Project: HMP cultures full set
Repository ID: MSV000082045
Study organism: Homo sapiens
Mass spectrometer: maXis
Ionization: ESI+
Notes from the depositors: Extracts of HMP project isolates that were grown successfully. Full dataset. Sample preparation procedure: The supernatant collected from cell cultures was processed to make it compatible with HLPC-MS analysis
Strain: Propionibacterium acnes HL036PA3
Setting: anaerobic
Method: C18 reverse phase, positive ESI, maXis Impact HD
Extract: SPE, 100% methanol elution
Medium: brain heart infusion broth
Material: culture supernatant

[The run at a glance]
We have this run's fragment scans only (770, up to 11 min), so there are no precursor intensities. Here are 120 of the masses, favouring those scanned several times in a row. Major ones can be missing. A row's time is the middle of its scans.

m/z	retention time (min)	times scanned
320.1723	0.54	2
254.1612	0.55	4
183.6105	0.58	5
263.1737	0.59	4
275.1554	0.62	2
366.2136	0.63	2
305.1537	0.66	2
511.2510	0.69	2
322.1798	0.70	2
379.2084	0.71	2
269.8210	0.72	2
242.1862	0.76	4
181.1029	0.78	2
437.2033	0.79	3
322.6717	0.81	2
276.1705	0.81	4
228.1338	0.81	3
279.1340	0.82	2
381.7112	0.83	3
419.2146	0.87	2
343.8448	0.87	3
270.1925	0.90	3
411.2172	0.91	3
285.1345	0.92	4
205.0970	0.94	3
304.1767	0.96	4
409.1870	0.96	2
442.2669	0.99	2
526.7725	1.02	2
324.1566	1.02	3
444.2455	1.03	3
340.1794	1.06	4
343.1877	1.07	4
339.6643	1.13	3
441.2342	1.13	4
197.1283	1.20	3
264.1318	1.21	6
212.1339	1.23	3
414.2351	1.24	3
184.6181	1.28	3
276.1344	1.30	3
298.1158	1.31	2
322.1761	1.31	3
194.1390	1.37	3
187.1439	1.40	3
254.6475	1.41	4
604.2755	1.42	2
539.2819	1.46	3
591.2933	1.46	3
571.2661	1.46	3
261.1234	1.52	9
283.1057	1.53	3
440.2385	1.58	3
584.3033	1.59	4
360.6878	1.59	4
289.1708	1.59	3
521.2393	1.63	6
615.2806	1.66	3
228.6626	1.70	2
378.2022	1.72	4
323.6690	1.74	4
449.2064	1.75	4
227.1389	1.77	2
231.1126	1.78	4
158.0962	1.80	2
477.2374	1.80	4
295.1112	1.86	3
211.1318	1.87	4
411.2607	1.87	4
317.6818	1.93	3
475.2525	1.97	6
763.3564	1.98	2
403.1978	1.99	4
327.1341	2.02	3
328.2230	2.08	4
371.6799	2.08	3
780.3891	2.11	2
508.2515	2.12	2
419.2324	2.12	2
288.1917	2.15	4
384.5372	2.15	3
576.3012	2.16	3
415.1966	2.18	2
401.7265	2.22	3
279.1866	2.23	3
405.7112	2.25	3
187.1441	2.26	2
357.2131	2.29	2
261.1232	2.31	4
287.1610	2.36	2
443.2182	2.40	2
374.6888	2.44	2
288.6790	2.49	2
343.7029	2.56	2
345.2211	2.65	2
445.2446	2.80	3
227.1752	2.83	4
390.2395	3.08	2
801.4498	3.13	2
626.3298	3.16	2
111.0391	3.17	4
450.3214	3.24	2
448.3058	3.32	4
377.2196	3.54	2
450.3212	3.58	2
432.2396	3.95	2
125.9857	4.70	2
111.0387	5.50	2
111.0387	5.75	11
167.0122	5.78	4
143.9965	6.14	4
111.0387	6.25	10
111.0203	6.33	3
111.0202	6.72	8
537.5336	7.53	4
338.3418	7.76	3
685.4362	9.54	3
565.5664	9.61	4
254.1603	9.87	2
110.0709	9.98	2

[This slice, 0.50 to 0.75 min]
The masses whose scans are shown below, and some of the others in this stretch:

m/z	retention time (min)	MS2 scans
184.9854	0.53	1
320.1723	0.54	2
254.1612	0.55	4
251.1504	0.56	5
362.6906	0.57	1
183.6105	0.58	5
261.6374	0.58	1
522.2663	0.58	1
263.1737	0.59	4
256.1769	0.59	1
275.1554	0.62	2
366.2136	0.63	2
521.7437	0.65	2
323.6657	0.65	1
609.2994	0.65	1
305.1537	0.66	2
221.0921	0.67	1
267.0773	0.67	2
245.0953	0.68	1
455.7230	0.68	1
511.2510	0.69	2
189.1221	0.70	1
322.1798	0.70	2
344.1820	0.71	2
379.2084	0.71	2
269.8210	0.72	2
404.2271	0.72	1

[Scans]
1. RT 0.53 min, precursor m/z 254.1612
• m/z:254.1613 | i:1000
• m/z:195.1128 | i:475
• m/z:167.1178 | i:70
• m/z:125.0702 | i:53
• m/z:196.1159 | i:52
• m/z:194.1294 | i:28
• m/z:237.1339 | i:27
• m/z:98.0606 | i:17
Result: Tentatively Verpacamide A, NC(N)=NCCCC1NC(=O)C2CCCN2C1=O or a related isomer (C11H19N5O2, [M+H]+). Estimated probability 0.59. Class: Carboxylic acids and derivatives.
Peak formulas, by exact mass: m/z 254.1613 precursor; m/z 237.1339 C11H17N4O2+; m/z 195.1128 C10H15N2O2+; m/z 194.1294 C10H16N3O+; m/z 167.1178 C9H15N2O+; m/z 125.0702 C6H9N2O+

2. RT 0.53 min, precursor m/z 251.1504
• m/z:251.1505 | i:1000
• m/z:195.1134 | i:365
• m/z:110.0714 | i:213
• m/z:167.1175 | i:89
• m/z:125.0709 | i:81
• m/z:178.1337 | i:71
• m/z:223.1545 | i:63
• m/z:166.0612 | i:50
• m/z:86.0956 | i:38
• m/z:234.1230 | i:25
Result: C12H19N4O2+; most likely C12H18N4O2 as [M+H]+. No structure assigned. Estimated probability 0.85. Class: Carboxylic acids and derivatives.
Peak formulas, by exact mass: m/z 251.1505 precursor; m/z 234.1230 C12H16N3O2+; m/z 223.1545 C11H19N4O+; m/z 195.1134 C10H15N2O2+; m/z 178.1337 C10H16N3+; m/z 167.1175 C9H15N2O+; m/z 166.0612 C7H8N3O2+; m/z 125.0709 C6H9N2O+; m/z 110.0714 C5H8N3+; m/z 86.0956 C5H12N+
Candidates for C12H18N4O2 [M+H]+, with the chance of each: 37% Cyclo(histidyl-leucyl), CC(C)CC1NC(=O)C(Cc2cnc[nH]2)NC1=O; 63% none of these

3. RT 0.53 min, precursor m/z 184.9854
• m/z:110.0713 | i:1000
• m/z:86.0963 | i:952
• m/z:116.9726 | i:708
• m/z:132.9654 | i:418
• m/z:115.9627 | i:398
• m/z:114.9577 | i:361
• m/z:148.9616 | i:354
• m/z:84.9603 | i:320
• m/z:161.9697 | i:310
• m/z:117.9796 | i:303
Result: Reads as inorganic or metal-containing ion. This scan alone may not settle the call. Estimated probability 0.78.

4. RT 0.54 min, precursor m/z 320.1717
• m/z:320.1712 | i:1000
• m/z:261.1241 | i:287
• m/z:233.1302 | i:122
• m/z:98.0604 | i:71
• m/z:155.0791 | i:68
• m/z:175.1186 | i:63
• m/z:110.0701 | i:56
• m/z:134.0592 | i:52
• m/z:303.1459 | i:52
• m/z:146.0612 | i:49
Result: Best ion formula, uncertain: C15H22N5O3+. Estimated probability 0.68.
Peak formulas, by exact mass: m/z 320.1712 precursor; m/z 303.1459 C15H19N4O3+; m/z 261.1241 C14H17N2O3+; m/z 175.1186 C6H15N4O2+; m/z 155.0791 C5H9N5O+•; m/z 134.0592 C8H8NO+; m/z 110.0701 C5H8N3+; m/z 98.0604 C5H8NO+
Candidates, with the chance of each: 26% N=C(N)NCCCC1NC(=O)C(Cc2ccc(O)cc2)NC1=O as [M+H]+; 4% Kyotorphin, N=C(N)NCCCC(NC(=O)C(N)Cc1ccc(O)cc1)C(=O)O as [M+H-H2O]+; 70% none of these

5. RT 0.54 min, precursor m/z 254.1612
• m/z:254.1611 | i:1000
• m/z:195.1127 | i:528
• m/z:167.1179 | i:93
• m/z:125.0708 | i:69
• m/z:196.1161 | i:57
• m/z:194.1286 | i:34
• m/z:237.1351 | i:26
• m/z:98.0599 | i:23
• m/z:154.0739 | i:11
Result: Tentatively Verpacamide A, NC(N)=NCCCC1NC(=O)C2CCCN2C1=O or a related isomer (C11H19N5O2, [M+H]+). Estimated probability 0.59. Class: Carboxylic acids and derivatives.
Peak formulas, by exact mass: m/z 254.1611 precursor; m/z 237.1351 C11H17N4O2+; m/z 195.1127 C10H15N2O2+; m/z 194.1286 C10H16N3O+; m/z 167.1179 C9H15N2O+; m/z 125.0708 C6H9N2O+; m/z 98.0599 C5H8NO+

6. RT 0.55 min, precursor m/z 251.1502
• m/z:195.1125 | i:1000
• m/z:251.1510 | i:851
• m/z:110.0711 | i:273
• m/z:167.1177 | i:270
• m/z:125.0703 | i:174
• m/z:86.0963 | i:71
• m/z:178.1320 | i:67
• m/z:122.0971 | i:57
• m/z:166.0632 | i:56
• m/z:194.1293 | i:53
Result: C12H19N4O2+; most likely C12H18N4O2 as [M+H]+. No structure assigned. Estimated probability 0.84. Class: Carboxylic acids and derivatives.
Peak formulas, by exact mass: m/z 251.1510 precursor; m/z 195.1125 C10H15N2O2+; m/z 178.1320 C10H16N3+; m/z 167.1177 C9H15N2O+; m/z 125.0703 C6H9N2O+; m/z 122.0971 C8H12N+; m/z 110.0711 C5H8N3+; m/z 86.0963 C5H12N+
Candidates for C12H18N4O2 [M+H]+, with the chance of each: 37% Cyclo(histidyl-leucyl), CC(C)CC1NC(=O)C(Cc2cnc[nH]2)NC1=O; 63% none of these

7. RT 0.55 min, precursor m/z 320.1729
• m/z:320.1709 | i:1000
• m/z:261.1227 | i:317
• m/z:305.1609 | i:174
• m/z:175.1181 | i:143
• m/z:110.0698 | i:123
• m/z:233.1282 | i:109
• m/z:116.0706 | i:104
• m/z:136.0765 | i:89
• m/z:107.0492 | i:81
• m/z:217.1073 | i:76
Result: Low-mass fragments fit 136.0765 C8H10NO+, 116.0706 C5H10NO2+.

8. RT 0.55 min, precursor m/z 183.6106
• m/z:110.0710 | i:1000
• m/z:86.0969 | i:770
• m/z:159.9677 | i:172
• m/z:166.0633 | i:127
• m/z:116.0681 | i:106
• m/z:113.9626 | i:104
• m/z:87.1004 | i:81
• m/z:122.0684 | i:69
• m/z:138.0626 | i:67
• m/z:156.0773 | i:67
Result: Unknown.

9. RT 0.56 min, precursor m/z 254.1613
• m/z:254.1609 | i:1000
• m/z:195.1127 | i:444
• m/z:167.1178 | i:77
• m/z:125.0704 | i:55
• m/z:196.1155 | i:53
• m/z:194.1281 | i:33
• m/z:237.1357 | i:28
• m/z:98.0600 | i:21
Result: Tentatively Verpacamide A, NC(N)=NCCCC1NC(=O)C2CCCN2C1=O or a related isomer (C11H19N5O2, [M+H]+). Estimated probability 0.59. Class: Carboxylic acids and derivatives.
Peak formulas, by exact mass: m/z 254.1609 precursor; m/z 237.1357 C11H17N4O2+; m/z 195.1127 C10H15N2O2+; m/z 194.1281 C10H16N3O+; m/z 167.1178 C9H15N2O+; m/z 125.0704 C6H9N2O+; m/z 98.0600 C5H8NO+

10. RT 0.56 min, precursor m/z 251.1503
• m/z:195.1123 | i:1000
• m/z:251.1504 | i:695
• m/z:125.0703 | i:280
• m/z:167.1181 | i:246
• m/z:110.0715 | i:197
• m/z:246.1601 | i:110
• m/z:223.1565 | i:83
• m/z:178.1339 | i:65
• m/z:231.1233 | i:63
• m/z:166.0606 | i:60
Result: C12H19N4O2+; most likely C12H18N4O2 as [M+H]+. No structure assigned. Estimated probability 0.77. Class: Carboxylic acids and derivatives. This scan alone may not settle the call.
Peak formulas, by exact mass: m/z 251.1504 precursor; m/z 195.1123 C10H15N2O2+; m/z 178.1339 C10H16N3+; m/z 167.1181 C9H15N2O+; m/z 166.0606 C7H8N3O2+; m/z 125.0703 C6H9N2O+; m/z 110.0715 C5H8N3+
Candidates for C12H18N4O2 [M+H]+, with the chance of each: 25% Cyclo(histidyl-leucyl), CC(C)CC1NC(=O)C(Cc2cnc[nH]2)NC1=O; 3% CCC(C)C1NC(=O)C(Cc2cnc[nH]2)NC1=O (in silico); 72% none of these

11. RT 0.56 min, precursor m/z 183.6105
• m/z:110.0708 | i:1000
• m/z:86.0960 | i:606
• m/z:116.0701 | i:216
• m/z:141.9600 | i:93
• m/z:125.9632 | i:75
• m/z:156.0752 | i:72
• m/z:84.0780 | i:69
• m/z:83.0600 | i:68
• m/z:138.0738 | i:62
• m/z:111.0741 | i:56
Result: Not annotated.

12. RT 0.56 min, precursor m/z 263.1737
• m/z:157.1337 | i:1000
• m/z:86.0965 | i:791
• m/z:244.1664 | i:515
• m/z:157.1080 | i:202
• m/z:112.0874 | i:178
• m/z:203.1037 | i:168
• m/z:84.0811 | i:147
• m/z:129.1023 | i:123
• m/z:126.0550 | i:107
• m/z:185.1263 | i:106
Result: Precursor loses C6H6 to 185.1263. Low-mass fragments fit 157.1337 C8H17N2O+, 86.0965 C5H12N+, 84.0811 C5H10N+.

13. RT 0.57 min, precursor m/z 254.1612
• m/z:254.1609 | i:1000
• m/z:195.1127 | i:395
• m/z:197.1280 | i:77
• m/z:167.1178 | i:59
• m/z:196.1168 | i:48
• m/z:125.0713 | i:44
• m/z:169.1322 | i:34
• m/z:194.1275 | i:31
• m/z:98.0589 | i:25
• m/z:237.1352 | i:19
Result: Tentatively Verpacamide A, NC(N)=NCCCC1NC(=O)C2CCCN2C1=O or a related isomer (C11H19N5O2, [M+H]+). Estimated probability 0.57. Class: Carboxylic acids and derivatives.
Peak formulas, by exact mass: m/z 254.1609 precursor; m/z 237.1352 C11H17N4O2+; m/z 197.1280 C10H17N2O2+; m/z 195.1127 C10H15N2O2+; m/z 194.1275 C10H16N3O+; m/z 169.1322 C9H17N2O+; m/z 167.1178 C9H15N2O+; m/z 125.0713 C6H9N2O+; m/z 98.0589 C5H8NO+

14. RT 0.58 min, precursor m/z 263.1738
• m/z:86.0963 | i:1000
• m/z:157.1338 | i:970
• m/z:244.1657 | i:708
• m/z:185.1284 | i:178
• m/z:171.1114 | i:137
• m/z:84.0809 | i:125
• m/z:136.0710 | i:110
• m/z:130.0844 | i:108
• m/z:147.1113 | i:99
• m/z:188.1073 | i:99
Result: Low-mass fragments fit 157.1338 C8H17N2O+, 86.0963 C5H12N+, 84.0809 C5H10N+.

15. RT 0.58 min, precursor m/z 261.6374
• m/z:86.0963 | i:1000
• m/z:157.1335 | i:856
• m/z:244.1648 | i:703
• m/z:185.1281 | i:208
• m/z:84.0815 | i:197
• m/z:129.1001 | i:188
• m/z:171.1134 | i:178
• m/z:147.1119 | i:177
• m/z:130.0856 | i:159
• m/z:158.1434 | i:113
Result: No confident match or formula.

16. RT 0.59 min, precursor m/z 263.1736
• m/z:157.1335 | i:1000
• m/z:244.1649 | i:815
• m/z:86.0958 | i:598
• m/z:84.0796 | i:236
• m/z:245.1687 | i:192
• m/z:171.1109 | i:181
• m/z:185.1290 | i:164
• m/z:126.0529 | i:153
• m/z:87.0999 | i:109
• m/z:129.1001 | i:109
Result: Low-mass fragments fit 86.0958 C5H12N+, 84.0796 C5H10N+.

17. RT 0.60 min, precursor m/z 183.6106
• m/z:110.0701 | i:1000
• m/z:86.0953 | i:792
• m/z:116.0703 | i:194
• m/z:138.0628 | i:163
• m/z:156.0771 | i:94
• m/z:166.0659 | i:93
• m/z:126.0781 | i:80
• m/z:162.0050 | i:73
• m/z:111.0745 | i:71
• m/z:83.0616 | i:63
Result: Unknown.

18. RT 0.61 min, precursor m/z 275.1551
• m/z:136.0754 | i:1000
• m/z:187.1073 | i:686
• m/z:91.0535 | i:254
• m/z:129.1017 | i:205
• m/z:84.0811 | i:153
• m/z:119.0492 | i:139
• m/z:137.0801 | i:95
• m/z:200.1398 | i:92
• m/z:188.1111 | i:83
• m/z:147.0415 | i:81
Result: Low-mass fragments fit 91.0535 C7H7+, 84.0811 C5H10N+.

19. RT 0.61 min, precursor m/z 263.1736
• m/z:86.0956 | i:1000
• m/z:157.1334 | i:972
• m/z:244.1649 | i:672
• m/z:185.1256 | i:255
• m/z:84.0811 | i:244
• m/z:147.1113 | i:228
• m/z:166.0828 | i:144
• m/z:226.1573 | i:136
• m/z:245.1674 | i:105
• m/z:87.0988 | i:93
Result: Precursor loses C6H6 to 185.1256. Low-mass fragments fit 86.0956 C5H12N+, 84.0811 C5H10N+.

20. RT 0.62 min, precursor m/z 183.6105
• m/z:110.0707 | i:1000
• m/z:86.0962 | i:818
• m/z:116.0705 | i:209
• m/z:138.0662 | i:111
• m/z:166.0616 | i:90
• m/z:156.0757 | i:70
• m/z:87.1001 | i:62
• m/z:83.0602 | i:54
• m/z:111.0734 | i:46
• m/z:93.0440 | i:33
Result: Unassigned.

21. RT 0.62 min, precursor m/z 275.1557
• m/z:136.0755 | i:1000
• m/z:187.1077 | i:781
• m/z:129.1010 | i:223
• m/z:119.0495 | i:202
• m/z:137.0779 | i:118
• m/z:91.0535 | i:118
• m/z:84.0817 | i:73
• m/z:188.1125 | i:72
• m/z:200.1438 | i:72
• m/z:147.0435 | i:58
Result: Low-mass fragments fit 91.0535 C7H7+, 84.0817 C5H10N+.

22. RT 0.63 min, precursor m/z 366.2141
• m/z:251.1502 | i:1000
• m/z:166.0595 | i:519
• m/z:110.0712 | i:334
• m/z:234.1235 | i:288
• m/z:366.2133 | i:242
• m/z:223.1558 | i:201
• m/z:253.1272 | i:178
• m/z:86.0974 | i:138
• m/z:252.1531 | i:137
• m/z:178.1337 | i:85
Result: Tentatively CC(C)CC(N)C(=O)NC(Cc1cnc[nH]1)C(=O)N1CCCC1C(=O)O or a related isomer (C17H27N5O4, [M+H]+). Estimated probability 0.52.
Peak formulas, by exact mass: m/z 366.2133 precursor; m/z 253.1272 C11H17N4O3+; m/z 251.1502 C12H19N4O2+; m/z 234.1235 C12H16N3O2+; m/z 223.1558 C11H19N4O+; m/z 178.1337 C10H16N3+; m/z 166.0595 C7H8N3O2+; m/z 110.0712 C5H8N3+; m/z 86.0974 C5H12N+
Candidates for C17H27N5O4 [M+H]+, with the chance of each: 39% CC(C)CC(N)C(=O)NC(Cc1cnc[nH]1)C(=O)N1CCCC1C(=O)O; 17% CCC(C)C(N)C(=O)NC(Cc1cnc[nH]1)C(=O)N1CCCC1C(=O)O; 44% none of these

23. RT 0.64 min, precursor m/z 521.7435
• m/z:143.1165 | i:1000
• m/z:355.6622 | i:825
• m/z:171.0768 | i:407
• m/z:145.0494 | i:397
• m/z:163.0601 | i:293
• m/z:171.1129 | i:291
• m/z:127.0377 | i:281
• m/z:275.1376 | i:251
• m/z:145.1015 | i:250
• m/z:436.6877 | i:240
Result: Low-mass fragments fit 145.1015 C11H13+.

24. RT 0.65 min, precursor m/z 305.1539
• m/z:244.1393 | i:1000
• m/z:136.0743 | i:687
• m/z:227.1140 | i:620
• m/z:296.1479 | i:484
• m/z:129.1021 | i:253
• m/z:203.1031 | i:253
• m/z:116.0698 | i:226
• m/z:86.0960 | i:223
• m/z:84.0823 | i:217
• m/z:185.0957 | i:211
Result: Formula candidates: C13H25N2O4S+ 0.22. Low-mass fragments fit 116.0698 C5H10NO2+, 86.0960 C5H12N+.

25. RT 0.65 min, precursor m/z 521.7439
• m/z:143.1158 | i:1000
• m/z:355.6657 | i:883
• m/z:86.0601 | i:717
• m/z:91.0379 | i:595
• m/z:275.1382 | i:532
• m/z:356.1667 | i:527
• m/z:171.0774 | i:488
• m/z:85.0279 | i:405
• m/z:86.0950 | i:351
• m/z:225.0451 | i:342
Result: Low-mass fragments fit 91.0379 C3H7O3+, 86.0950 C5H12N+, 86.0601 C4H8NO+, 85.0279 C4H5O2+.

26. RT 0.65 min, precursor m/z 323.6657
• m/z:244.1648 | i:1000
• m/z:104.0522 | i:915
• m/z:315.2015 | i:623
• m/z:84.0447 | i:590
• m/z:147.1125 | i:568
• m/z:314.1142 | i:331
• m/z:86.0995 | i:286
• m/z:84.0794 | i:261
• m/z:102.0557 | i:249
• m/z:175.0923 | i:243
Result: Low-mass fragments fit 102.0557 C4H8NO2+, 84.0794 C5H10N+, 84.0447 C4H6NO+.

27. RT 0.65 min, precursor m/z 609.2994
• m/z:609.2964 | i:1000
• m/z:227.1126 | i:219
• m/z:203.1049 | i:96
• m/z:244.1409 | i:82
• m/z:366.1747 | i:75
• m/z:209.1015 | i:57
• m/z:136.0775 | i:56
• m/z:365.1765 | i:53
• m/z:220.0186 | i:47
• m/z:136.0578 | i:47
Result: Not annotated.

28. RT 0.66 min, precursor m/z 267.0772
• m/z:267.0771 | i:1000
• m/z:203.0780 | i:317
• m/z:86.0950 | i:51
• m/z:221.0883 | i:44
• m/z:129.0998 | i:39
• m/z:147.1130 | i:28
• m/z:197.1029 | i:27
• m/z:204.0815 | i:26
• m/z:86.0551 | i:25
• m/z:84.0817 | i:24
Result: Tentatively Cyclo(L-Pro-OMet), C[S+]([O-])CCC1NC(=O)C2CCCN2C1=O or a related isomer (C10H16N2O3S, [M+Na]+). Estimated probability 0.57. Class: Carboxylic acids and derivatives. This ion alone may not settle the call.
Peak formulas, by exact mass: m/z 267.0771 precursor; m/z 221.0883 C9H14N2NaO3+; m/z 203.0780 C9H12N2NaO2+; m/z 86.0950 C5H12N+; m/z 84.0817 C5H10N+

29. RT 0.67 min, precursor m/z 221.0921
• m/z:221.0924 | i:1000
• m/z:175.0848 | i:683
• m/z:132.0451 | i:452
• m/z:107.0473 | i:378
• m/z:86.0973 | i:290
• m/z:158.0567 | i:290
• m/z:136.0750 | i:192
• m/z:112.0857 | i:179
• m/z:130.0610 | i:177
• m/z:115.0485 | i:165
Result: C11H13N2O3+; most likely C11H12N2O3 as [M+H]+. No structure assigned.

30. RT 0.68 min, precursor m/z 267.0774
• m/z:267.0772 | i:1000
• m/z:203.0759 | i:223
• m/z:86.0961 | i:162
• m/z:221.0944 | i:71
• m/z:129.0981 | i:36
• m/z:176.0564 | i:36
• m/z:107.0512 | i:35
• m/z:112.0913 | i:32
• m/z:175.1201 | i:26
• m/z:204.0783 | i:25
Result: Low-mass fragments fit 86.0961 C5H12N+.

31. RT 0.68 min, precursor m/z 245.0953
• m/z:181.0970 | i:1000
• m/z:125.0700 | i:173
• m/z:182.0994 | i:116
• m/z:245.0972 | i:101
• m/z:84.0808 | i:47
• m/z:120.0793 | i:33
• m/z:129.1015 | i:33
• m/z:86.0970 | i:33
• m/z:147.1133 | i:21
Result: Elutes with scan 28, and together they fit one molecule, C10H16N2O3S, as [M+Na]+ there and [M+H]+ here. Tentatively Cyclo(L-Pro-OMet), C[S+]([O-])CCC1NC(=O)C2CCCN2C1=O or a related isomer (C10H16N2O3S, [M+H]+). Estimated probability 0.61. Class: Carboxylic acids and derivatives.
Peak formulas, by exact mass: m/z 245.0972 precursor; m/z 181.0970 C9H13N2O2+; m/z 125.0700 C6H9N2O+; m/z 84.0808 C5H10N+

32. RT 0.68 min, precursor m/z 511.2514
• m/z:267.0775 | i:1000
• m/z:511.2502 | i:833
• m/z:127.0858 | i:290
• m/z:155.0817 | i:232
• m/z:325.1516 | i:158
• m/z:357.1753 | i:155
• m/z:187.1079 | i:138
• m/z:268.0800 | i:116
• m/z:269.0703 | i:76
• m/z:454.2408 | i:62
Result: Likely CC(NC(=O)C1CCCN1C(=O)CNC(=O)C1CC(O)CN1C(=O)C1CCCN1C(=O)CN)C(=O)O or a close isomer (C22H34N6O8, [M+H]+). Estimated probability 0.72. Class: Polypeptides.
Peak formulas, by exact mass: m/z 511.2502 precursor; m/z 357.1753 C15H25N4O6+; m/z 187.1079 C8H15N2O3+; m/z 155.0817 C7H11N2O2+; m/z 127.0858 C6H11N2O+

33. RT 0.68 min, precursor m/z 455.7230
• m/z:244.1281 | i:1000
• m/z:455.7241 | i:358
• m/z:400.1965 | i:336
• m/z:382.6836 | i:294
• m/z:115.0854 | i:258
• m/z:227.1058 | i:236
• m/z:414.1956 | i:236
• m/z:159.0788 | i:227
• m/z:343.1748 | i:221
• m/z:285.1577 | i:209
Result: Low-mass fragments fit 115.0854 C5H11N2O+.

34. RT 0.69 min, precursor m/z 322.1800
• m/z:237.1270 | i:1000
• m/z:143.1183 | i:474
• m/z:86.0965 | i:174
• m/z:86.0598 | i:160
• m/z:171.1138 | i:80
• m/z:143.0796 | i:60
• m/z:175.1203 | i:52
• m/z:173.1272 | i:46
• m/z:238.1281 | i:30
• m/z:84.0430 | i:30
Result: Formula candidates: C13H28N3O4S+ 0.14. Low-mass fragments fit 143.1183 C7H15N2O+, 86.0965 C5H12N+, 86.0598 C4H8NO+.

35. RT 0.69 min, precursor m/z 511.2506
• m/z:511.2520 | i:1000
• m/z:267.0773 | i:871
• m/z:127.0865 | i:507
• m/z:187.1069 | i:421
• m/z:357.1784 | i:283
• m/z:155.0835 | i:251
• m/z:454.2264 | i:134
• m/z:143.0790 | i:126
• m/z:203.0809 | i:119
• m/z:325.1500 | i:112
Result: Likely CC(NC(=O)C1CCCN1C(=O)CNC(=O)C1CC(O)CN1C(=O)C1CCCN1C(=O)CN)C(=O)O or a close isomer (C22H34N6O8, [M+H]+). Estimated probability 0.70. Class: Polypeptides.
Peak formulas, by exact mass: m/z 511.2520 precursor; m/z 454.2264 C20H32N5O7+; m/z 325.1500 C14H21N4O5+; m/z 267.0773 C15H11N2O3+; m/z 203.0809 C11H11N2O2+; m/z 187.1069 C8H15N2O3+; m/z 127.0865 C6H11N2O+

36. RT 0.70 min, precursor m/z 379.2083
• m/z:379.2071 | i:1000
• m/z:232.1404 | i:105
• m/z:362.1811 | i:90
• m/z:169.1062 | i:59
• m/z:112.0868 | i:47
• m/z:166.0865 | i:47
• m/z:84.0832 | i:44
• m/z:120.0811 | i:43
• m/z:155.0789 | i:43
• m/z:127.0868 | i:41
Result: C17H27N6O4+; most likely C17H26N6O4 as [M+H]+. No structure assigned. Estimated probability 0.79.
Peak formulas, by exact mass: m/z 379.2071 precursor; m/z 362.1811 C17H24N5O4+; m/z 232.1404 C8H18N5O3+; m/z 166.0865 C9H12NO2+; m/z 155.0789 C5H9N5O+•; m/z 127.0868 C6H11N2O+; m/z 120.0811 C8H10N+; m/z 112.0868 C5H10N3+
Candidates for C17H26N6O4 [M+H]+, with the chance of each: 19% Gly-Arg-Phe, NCC(=O)NC(CCCN=C(N)N)C(=O)NC(Cc1ccccc1)C(=O)O; 19% Arg-Gly-Phe, NC(N)=NCCCC(N)C(=O)NCC(=O)NC(Cc1ccccc1)C(=O)O; 10% Phe-Gly-Arg, NC(N)=NCCCC(NC(=O)CNC(=O)C(N)Cc1ccccc1)C(=O)O; 10% Phe-Arg-Gly, NC(N)=NCCCC(NC(=O)C(N)Cc1ccccc1)C(=O)NCC(=O)O; 7% Gly-Phe-Arg, NCC(=O)NC(Cc1ccccc1)C(=O)NC(CCCN=C(N)N)C(=O)O; 35% none of these

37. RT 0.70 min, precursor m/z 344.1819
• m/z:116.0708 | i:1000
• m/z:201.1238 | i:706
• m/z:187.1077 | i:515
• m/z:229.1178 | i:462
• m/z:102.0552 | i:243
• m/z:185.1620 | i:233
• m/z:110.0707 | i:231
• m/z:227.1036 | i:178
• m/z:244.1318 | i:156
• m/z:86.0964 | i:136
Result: Best ion formula, uncertain: C15H26N3O6+. Estimated probability 0.87.
Peak formulas, by exact mass: m/z 229.1178 C10H17N2O4+; m/z 227.1036 C10H15N2O4+; m/z 201.1238 C9H17N2O3+; m/z 187.1077 C8H15N2O3+; m/z 116.0708 C5H10NO2+; m/z 110.0707 C5H8N3+; m/z 102.0552 C4H8NO2+; m/z 86.0964 C5H12N+

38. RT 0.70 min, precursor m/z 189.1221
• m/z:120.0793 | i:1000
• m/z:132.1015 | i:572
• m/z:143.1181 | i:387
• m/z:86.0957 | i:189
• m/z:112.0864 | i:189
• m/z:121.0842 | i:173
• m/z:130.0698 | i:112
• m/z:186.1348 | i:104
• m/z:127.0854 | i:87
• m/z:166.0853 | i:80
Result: Best ion formula, uncertain: C8H17N2O3+.

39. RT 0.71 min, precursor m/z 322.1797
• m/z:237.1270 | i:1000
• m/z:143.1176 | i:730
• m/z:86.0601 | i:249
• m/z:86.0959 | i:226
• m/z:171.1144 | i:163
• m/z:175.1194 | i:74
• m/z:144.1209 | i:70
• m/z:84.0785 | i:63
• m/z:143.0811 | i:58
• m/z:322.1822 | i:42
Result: Low-mass fragments fit 86.0959 C5H12N+, 86.0601 C4H8NO+.

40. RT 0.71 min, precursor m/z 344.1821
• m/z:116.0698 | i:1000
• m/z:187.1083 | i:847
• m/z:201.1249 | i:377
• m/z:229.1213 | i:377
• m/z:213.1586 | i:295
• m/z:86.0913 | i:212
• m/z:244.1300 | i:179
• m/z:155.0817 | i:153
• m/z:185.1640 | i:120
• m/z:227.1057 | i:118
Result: Best ion formula, uncertain: C15H26N3O6+. This scan alone may not settle the call. Estimated probability 0.79.
Peak formulas, by exact mass: m/z 229.1213 C13H15N3O+•; m/z 227.1057 C13H13N3O+•; m/z 213.1586 C11H21N2O2+; m/z 201.1249 C12H15N3+•; m/z 187.1083 C8H15N2O3+; m/z 185.1640 C10H21N2O+; m/z 155.0817 C7H11N2O2+; m/z 116.0698 C5H10NO2+
Candidates for C15H25N3O6 [M+H]+, with the chance of each: 12% Pro-Glu-Val, CC(C)C(NC(=O)C(CCC(=O)O)NC(=O)C1CCCN1)C(=O)O; 88% none of these

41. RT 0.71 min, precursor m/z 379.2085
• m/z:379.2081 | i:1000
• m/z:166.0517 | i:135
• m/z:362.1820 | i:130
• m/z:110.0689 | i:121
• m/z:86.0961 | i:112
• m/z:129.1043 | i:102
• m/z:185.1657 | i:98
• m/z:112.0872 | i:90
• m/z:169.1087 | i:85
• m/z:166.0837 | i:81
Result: C17H27N6O4+; most likely C17H26N6O4 as [M+H]+. No structure assigned. This scan alone may not settle the call. Estimated probability 0.74.
Peak formulas, by exact mass: m/z 379.2081 precursor; m/z 362.1820 C17H24N5O4+; m/z 185.1657 C10H21N2O+; m/z 169.1087 C7H13N4O+; m/z 166.0837 C7H10N4O+•; m/z 166.0517 C11H6N2+•; m/z 112.0872 C5H10N3+; m/z 86.0961 C5H12N+
Candidates for C17H26N6O4 [M+H]+, with the chance of each: 15% Gly-Arg-Phe, NCC(=O)NC(CCCN=C(N)N)C(=O)NC(Cc1ccccc1)C(=O)O; 15% Arg-Gly-Phe, NC(N)=NCCCC(N)C(=O)NCC(=O)NC(Cc1ccccc1)C(=O)O; 8% Phe-Gly-Arg, NC(N)=NCCCC(NC(=O)CNC(=O)C(N)Cc1ccccc1)C(=O)O; 8% Phe-Arg-Gly, NC(N)=NCCCC(NC(=O)C(N)Cc1ccccc1)C(=O)NCC(=O)O; 6% Gly-Phe-Arg, NCC(=O)NC(Cc1ccccc1)C(=O)NC(CCCN=C(N)N)C(=O)O; 48% none of these

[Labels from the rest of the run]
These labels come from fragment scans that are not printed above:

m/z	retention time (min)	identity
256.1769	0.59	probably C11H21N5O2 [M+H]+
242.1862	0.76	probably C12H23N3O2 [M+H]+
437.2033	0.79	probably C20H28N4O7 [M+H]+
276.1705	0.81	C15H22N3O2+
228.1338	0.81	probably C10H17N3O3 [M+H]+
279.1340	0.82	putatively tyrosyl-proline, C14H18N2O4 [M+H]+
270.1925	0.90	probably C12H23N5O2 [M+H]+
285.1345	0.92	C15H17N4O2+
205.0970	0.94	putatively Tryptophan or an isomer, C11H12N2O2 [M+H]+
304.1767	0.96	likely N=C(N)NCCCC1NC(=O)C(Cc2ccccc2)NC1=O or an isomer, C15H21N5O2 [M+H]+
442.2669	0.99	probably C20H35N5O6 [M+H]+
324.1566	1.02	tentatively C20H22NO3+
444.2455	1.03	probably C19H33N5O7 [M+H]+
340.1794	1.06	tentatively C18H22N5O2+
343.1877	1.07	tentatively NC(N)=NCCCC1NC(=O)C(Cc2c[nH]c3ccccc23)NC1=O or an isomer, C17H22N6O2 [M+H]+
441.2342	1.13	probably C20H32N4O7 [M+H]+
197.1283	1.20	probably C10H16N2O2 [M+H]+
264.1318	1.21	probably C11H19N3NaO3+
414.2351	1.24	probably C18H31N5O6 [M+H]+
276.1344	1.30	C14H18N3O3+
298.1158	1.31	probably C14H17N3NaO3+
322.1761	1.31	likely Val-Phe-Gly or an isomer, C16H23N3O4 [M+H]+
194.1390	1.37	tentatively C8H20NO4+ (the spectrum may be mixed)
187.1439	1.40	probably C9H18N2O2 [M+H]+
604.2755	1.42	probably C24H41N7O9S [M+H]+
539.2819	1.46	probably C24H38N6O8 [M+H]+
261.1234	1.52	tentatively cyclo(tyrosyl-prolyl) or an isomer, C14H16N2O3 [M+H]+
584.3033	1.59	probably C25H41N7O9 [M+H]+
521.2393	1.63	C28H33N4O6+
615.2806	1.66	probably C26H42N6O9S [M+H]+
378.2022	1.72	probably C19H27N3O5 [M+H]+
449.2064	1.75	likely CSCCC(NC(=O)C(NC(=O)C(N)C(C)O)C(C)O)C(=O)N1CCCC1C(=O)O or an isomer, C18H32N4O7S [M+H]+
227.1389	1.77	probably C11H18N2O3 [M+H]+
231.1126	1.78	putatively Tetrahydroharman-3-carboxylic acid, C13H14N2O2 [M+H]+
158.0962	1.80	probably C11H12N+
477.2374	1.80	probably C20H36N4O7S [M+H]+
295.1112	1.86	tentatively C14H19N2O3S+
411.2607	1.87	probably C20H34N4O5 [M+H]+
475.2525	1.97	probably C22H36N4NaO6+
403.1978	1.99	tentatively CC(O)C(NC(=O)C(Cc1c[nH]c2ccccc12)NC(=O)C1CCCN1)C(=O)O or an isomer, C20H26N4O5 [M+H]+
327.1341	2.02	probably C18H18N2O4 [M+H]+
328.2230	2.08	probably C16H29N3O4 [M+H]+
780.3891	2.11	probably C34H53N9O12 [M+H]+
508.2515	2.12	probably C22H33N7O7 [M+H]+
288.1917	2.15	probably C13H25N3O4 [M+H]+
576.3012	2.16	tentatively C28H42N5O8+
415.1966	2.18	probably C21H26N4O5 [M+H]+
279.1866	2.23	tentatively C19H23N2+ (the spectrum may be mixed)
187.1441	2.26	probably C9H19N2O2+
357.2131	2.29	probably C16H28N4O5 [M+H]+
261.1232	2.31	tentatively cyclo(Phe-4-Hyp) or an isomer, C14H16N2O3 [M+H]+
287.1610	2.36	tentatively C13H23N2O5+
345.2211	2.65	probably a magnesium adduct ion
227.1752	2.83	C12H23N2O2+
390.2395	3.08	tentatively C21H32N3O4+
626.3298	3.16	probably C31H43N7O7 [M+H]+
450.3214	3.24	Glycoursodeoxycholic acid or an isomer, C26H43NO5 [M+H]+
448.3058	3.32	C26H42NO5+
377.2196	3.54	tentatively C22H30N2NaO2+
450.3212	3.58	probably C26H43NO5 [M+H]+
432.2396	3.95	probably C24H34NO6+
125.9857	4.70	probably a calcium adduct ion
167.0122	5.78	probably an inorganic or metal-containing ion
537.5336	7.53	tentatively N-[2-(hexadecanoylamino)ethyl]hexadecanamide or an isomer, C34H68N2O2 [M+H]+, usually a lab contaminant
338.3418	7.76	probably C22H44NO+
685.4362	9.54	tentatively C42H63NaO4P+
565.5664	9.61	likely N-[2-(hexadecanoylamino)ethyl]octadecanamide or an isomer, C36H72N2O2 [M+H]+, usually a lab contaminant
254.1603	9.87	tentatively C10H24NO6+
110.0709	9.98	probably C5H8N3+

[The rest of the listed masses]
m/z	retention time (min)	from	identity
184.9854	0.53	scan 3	probably an inorganic or metal-containing ion
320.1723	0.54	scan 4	tentatively C15H22N5O3+
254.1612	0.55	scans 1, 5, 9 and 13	tentatively Verpacamide A or an isomer, C11H19N5O2 [M+H]+
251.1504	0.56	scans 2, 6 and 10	probably C12H18N4O2 [M+H]+
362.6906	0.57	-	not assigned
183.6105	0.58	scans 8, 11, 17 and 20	not assigned
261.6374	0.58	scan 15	not assigned
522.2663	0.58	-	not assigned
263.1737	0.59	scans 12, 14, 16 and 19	not assigned
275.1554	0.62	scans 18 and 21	not assigned
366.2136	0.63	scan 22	tentatively CC(C)CC(N)C(=O)NC(Cc1cnc[nH]1)C(=O)N1CCCC1C(=O)O or an isomer, C17H27N5O4 [M+H]+
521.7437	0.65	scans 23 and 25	not assigned
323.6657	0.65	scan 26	not assigned
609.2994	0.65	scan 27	not assigned
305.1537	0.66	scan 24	not assigned
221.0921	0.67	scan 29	probably C11H12N2O3 [M+H]+
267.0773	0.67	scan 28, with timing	probably [M+Na]+ of the molecule that gives 245.0953 (tentatively Cyclo(L-Pro-OMet) or an isomer)
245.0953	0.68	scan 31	tentatively Cyclo(L-Pro-OMet) or an isomer, C10H16N2O3S [M+H]+
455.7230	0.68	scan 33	not assigned
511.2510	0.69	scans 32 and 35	likely CC(NC(=O)C1CCCN1C(=O)CNC(=O)C1CC(O)CN1C(=O)C1CCCN1C(=O)CN)C(=O)O or an isomer, C22H34N6O8 [M+H]+
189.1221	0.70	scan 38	tentatively C8H17N2O3+
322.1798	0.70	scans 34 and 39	not assigned
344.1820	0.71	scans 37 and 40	tentatively C15H26N3O6+
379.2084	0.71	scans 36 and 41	probably C17H26N6O4 [M+H]+
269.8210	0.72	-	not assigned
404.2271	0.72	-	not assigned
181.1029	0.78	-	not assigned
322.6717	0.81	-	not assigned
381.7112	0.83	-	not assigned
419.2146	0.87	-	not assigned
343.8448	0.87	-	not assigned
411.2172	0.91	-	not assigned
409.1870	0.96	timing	probably [2M+H]+ of the molecule that gives 205.0970 (putatively Tryptophan or an isomer)
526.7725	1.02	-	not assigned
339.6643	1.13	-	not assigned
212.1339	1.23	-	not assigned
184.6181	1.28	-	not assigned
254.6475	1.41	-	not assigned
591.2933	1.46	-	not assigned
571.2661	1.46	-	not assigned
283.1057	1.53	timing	probably [M+Na]+ of the molecule that gives 261.1234 (tentatively cyclo(tyrosyl-prolyl) or an isomer)
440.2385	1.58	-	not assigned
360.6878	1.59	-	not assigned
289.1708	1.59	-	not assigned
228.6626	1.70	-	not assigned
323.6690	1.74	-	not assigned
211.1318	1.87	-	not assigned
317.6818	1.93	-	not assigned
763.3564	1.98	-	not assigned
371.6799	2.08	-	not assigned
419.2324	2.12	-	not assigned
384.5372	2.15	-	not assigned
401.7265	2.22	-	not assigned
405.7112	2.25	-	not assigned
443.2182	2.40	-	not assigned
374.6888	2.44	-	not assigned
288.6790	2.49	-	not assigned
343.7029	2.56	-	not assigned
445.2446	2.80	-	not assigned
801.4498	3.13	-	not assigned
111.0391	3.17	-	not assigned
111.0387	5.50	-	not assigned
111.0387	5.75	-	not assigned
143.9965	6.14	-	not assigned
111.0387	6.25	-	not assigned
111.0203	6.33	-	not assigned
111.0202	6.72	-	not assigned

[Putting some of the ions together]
- At 0.68 min, 2 masses probably come from one molecule, tentatively Cyclo(L-Pro-OMet) or an isomer (C10H16N2O3S): 245.0953 [M+H]+ and 267.0773 [M+Na]+.
- At 0.94 min, 2 masses probably come from one molecule, putatively Tryptophan or an isomer (C11H12N2O2): 205.0970 [M+H]+ and 409.1870 [2M+H]+.
- At 1.52 min, 2 masses probably come from one molecule, tentatively cyclo(tyrosyl-prolyl) or an isomer (C14H16N2O3): 261.1234 [M+H]+ and 283.1057 [M+Na]+.